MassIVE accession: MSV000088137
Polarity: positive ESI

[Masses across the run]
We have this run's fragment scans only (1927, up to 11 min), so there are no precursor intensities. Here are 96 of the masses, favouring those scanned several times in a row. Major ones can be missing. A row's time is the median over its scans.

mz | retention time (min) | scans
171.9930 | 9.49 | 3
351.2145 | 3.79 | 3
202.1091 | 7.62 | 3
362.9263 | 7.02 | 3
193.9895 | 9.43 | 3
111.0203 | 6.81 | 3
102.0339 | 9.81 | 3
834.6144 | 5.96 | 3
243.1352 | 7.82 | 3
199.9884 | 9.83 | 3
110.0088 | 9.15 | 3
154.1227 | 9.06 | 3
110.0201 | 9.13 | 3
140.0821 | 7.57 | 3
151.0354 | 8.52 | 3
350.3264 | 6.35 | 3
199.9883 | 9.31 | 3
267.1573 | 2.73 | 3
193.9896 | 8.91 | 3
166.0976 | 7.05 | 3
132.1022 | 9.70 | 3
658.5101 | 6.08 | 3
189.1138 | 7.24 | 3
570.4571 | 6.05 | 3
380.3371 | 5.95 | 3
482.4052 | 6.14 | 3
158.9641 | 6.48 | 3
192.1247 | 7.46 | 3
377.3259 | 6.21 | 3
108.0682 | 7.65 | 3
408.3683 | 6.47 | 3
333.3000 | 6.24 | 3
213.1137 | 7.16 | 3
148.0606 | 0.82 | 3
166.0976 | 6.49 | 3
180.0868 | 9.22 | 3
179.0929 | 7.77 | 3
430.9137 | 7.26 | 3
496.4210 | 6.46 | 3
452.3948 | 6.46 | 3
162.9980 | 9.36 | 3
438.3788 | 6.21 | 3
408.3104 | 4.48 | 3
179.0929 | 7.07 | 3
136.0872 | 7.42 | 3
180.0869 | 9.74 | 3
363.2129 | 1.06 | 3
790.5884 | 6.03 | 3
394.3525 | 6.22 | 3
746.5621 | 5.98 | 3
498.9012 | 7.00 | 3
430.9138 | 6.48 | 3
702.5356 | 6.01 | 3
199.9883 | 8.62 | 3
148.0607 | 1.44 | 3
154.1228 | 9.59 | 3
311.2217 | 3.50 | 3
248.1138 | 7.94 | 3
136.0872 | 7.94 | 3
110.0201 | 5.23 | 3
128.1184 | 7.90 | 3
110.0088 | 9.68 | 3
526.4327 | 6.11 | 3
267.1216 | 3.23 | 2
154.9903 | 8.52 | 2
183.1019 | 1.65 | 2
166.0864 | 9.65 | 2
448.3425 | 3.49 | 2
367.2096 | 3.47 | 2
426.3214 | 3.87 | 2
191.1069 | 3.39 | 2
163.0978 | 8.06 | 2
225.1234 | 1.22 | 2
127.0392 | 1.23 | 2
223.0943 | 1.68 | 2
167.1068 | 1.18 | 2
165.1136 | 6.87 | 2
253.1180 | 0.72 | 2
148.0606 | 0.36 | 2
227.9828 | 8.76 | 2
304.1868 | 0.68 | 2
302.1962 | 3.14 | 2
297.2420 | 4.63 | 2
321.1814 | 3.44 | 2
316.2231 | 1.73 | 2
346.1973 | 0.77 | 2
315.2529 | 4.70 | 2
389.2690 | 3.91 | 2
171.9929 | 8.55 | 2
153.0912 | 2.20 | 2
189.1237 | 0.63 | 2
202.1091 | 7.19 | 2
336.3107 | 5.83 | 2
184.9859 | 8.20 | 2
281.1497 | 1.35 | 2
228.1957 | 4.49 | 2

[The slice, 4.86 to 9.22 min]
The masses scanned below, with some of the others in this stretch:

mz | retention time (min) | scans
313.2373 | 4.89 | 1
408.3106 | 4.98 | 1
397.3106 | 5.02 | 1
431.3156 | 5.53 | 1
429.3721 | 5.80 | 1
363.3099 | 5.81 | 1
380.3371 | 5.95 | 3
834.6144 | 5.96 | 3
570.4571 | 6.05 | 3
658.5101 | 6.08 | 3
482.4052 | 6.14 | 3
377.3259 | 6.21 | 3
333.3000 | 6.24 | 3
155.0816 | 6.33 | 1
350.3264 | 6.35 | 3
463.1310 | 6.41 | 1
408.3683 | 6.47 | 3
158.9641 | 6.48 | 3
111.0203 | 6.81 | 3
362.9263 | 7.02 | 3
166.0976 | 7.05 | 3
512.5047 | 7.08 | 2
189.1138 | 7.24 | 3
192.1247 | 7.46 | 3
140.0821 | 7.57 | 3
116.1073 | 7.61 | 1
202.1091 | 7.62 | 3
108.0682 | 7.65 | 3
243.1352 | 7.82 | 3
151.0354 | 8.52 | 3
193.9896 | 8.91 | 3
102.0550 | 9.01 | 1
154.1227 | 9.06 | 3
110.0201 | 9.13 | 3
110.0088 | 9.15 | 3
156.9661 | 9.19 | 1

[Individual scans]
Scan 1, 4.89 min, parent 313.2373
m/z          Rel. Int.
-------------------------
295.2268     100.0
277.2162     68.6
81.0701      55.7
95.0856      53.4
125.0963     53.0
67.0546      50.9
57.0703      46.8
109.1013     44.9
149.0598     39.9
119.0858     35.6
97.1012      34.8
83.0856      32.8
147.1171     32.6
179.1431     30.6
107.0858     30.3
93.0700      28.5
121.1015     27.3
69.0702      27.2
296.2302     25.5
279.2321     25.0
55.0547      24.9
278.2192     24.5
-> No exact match. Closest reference: FA 18:2;O ([M+H-H2O]+ 279.2319), shifted by +34.0055 (+H2O2). 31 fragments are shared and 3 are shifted. Ion formula C18H33O4+. The scaffold is a hypothesis.
Peaks: 295.2268 C18H31O3+ loss of H2O; 277.2162 C18H29O2+ loss of 2 H2O; 147.1171 C11H15+; 121.1015 C9H13+; 119.0858 C9H11+; 109.1013 C8H13+; 107.0858 C8H11+; 97.1012 C7H13+; 95.0856 C7H11+; 93.0700 C7H9+; 83.0856 C6H11+; 81.0701 C6H9+; 69.0702 C5H9+; 67.0546 C5H7+; 57.0703 C4H9+; 55.0547 C4H7+

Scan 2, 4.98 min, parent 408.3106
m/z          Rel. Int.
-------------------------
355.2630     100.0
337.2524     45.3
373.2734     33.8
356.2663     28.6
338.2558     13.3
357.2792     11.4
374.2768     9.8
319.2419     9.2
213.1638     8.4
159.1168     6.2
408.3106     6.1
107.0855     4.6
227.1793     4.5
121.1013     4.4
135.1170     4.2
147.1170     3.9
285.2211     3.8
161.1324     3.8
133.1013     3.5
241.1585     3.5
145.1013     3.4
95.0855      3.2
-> The ion is C24H42NO4+. Estimated probability 1.00.
Peaks: 408.3106 C24H42NO4+ precursor; 373.2734 C24H37O3+ loss of H2O + NH3; 355.2630 C24H35O2+ loss of 2 H2O + NH3; 337.2524 C24H33O+; 319.2419 C24H31+; 213.1638 C16H21+; 159.1168 C12H15+; 135.1170 C10H15+; 121.1013 C9H13+; 107.0855 C8H11+

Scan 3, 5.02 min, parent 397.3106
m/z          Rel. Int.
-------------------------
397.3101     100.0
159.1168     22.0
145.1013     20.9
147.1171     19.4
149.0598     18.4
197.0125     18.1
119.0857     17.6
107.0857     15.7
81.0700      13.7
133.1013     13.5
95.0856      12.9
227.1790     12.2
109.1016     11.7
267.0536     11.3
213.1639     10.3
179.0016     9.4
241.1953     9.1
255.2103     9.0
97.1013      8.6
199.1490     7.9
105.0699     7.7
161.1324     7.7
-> The ion is C27H41O2+. Estimated probability 1.00.
Peaks: 397.3101 C27H41O2+ precursor; 255.2103 C19H27+; 241.1953 C18H25+; 227.1790 C17H23+; 213.1639 C16H21+; 199.1490 C15H19+; 161.1324 C12H17+; 159.1168 C12H15+; 149.0598 C9H9O2+; 147.1171 C11H15+; 145.1013 C11H13+; 133.1013 C10H13+; 119.0857 C9H11+; 109.1016 C8H13+; 107.0857 C8H11+; 105.0699 C8H9+; 97.1013 C7H13+; 95.0856 C7H11+; 81.0700 C6H9+

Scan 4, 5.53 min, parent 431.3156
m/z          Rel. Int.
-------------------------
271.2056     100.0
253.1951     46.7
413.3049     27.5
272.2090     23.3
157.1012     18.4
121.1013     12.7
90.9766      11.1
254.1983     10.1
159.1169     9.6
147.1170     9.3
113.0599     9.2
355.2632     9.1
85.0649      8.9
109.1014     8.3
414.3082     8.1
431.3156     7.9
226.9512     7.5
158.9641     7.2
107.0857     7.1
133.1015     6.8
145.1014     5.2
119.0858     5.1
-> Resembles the [M+H]+ spectrum of diosgenin (CC1CCC2(OC1)OC1CC3C4CC=C5CC(O)CCC5(C)C4CCC3(C)C1C2C, m/z 415.3207); the precursor differs by +O. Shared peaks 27, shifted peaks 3. That gives C27H42O4 ([M+H]+). Treat the relationship as a lead only.
Peaks: 431.3156 C27H43O4+ precursor; 271.2056 C19H27O+; 253.1951 C19H25+; 159.1169 C12H15+; 157.1012 C12H13+; 147.1170 C11H15+; 145.1014 C11H13+; 133.1015 C10H13+; 121.1013 C9H13+; 119.0858 C9H11+; 109.1014 C8H13+; 107.0857 C8H11+

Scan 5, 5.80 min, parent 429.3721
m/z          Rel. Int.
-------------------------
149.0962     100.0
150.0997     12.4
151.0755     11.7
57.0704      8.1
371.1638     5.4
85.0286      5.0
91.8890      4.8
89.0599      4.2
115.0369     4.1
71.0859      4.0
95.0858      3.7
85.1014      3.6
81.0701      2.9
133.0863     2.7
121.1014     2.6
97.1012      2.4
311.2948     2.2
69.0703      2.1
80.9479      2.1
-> The ion is C29H49O2+. A better scan would help confirm this. Estimated probability 0.92.
Peaks: 151.0755 C9H11O2+; 149.0962 C10H13O+; 85.0286 C4H5O2+; 57.0704 C4H9+
Structure candidates for C29H48O2 [M+H]+, most likely first: CC(=CCCC1(C)CCc2c(C)c(O)c(C)c(C)c2O1)CCCC(C)CCCC(C)C (26%); CCC(C)=CCCC(C)CCCC(C)CCCC1(C)CCc2cc(O)c(C)c(C)c2O1 (3%); Cc1c(C)c2c(c(C)c1O)CCC(C)(CCCC(C)CCCC(C)CCC1CC1C)O2 (3%); none of these (68%)

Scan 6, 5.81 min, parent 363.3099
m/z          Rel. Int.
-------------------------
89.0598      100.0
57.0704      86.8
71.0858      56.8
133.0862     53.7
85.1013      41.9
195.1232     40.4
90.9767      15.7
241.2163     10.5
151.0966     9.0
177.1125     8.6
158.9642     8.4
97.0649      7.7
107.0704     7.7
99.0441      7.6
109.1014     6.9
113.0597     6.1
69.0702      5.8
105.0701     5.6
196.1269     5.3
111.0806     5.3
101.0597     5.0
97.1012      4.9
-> [M+H]+ of C20H42O5. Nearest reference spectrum 3,6,9,12-Tetraoxatetracosan-1-ol, CCCCCCCCCCCCOCCOCCOCCOCCO; the fit is partial, so an isomer is as likely. Chain isomers are possible.
Peaks: 195.1232 C8H19O5+; 151.0966 C6H15O4+; 107.0704 C4H11O3+; 97.1012 C7H13+; 85.1013 C6H13+; 71.0858 C5H11+; 69.0702 C5H9+; 57.0704 C4H9+

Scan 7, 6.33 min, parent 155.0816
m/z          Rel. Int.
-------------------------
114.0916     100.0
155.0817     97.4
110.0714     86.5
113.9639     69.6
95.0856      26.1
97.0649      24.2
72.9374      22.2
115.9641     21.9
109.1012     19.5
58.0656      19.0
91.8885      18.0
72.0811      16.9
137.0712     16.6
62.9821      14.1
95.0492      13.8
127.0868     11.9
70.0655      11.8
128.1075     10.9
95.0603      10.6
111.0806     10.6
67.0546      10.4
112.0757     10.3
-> Best ion formula, uncertain: C7H11N2O2+.

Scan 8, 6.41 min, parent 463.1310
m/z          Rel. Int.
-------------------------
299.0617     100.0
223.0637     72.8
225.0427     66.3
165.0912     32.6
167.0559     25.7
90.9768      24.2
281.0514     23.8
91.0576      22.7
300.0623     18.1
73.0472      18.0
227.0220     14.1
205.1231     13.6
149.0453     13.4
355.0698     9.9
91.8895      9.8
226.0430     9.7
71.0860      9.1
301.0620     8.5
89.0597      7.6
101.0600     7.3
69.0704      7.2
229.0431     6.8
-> By mass alone: 165.0912 C10H13O2+, 101.0600 C5H9O2+, 89.0597 C4H9O2+, 71.0860 C5H11+, 69.0704 C5H9+. Formula: undetermined. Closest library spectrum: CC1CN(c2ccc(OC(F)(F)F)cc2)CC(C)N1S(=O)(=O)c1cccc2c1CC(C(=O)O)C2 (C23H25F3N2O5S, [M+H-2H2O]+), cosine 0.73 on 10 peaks; too weak to name it.

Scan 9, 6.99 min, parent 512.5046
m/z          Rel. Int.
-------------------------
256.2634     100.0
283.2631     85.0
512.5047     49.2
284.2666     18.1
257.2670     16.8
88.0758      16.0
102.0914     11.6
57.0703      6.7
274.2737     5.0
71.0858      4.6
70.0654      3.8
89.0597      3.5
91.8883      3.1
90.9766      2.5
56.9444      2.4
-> The ion is C32H66NO3+. Estimated probability 0.99.
Peaks: 512.5047 C32H66NO3+ precursor; 283.2631 C18H35O2+; 274.2737 C16H36NO2+; 256.2634 C16H34NO+; 102.0914 C5H12NO+; 88.0758 C4H10NO+; 71.0858 C5H11+; 57.0703 C4H9+

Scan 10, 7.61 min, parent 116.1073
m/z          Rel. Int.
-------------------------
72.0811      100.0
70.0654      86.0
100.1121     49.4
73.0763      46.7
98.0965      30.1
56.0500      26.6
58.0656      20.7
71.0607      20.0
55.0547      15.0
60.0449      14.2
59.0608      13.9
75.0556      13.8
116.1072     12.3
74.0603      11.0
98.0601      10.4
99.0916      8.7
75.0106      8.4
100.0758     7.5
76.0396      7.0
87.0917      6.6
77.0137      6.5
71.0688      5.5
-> The ion is C6H14NO+. Estimated probability 1.00.
Peaks: 116.1072 C6H14NO+ precursor; 100.0758 C5H10NO+ loss of CH4; 98.0965 C6H12N+ loss of H2O; 74.0603 C3H8NO+ loss of C3H6; 72.0811 C4H10N+ loss of C2H4O; 70.0654 C4H8N+ loss of C2H6O; 60.0449 C2H6NO+ loss of C4H8; 58.0656 C3H8N+ loss of C3H6O; 56.0500 C3H6N+ loss of C3H8O; 55.0547 C4H7+ loss of C2H7NO

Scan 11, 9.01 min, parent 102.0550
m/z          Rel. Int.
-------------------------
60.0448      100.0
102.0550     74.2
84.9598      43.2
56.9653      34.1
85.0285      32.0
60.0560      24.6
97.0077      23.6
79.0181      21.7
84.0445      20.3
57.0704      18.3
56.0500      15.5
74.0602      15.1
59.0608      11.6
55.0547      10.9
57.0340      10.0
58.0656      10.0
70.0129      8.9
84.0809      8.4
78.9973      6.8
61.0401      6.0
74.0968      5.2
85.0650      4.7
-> The ion is C4H8NO2+. Estimated probability 0.99.
Peaks: 102.0550 C4H8NO2+ precursor; 85.0285 C4H5O2+ loss of NH3; 84.0445 C4H6NO+ loss of H2O; 74.0602 C3H8NO+ loss of CO; 60.0448 C2H6NO+ loss of C2H2O; 58.0656 C3H8N+ loss of CO2; 57.0340 C3H5O+ loss of CH3NO; 56.0500 C3H6N+ loss of CH2O2

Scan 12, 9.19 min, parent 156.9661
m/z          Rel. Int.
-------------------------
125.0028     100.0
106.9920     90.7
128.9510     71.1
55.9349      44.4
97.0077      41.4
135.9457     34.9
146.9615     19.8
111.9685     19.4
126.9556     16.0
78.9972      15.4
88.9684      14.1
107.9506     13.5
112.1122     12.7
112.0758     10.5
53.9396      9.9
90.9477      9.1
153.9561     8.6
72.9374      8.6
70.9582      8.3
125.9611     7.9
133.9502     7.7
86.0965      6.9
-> Reads as inorganic or metal-containing ion. Estimated probability 0.80.

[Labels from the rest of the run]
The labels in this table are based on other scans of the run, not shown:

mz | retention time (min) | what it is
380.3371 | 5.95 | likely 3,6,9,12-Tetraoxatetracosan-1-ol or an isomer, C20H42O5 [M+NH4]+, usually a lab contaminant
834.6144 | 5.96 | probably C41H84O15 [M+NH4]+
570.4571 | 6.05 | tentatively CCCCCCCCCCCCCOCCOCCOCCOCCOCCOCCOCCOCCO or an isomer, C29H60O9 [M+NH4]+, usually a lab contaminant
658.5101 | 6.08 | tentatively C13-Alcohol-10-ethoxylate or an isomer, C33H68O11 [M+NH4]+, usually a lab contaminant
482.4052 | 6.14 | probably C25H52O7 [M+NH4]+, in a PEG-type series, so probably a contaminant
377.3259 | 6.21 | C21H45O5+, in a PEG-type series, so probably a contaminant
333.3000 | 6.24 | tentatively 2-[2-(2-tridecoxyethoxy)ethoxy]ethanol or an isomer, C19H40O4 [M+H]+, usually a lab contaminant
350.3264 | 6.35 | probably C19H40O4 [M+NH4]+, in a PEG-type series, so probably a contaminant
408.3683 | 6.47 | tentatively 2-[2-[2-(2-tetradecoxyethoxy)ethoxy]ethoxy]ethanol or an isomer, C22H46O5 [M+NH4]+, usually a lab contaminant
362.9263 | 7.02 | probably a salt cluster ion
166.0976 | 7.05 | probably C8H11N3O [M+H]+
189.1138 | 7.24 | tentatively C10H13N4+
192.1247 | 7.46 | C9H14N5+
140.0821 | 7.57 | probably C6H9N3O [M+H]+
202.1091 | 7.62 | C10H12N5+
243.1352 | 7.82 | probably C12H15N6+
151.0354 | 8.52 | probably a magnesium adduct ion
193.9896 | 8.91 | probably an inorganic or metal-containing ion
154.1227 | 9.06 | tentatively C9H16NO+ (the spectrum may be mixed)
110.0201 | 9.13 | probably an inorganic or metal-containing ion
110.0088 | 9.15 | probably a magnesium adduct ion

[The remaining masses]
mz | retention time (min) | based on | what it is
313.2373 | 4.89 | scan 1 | C18H33O4+
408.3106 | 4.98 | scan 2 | C24H42NO4+
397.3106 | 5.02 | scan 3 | C27H41O2+
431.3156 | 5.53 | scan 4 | probably C27H42O4 [M+H]+
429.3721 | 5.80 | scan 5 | probably C29H49O2+
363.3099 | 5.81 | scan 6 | tentatively 3,6,9,12-Tetraoxatetracosan-1-ol or an isomer, C20H42O5 [M+H]+, usually a lab contaminant
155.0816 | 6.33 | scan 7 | tentatively C7H11N2O2+
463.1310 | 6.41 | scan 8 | unknown
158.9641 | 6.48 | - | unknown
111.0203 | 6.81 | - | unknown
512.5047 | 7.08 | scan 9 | C32H66NO3+
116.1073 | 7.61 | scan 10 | C6H14NO+
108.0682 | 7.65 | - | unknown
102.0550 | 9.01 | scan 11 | C4H8NO2+
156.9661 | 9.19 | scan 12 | probably an inorganic or metal-containing ion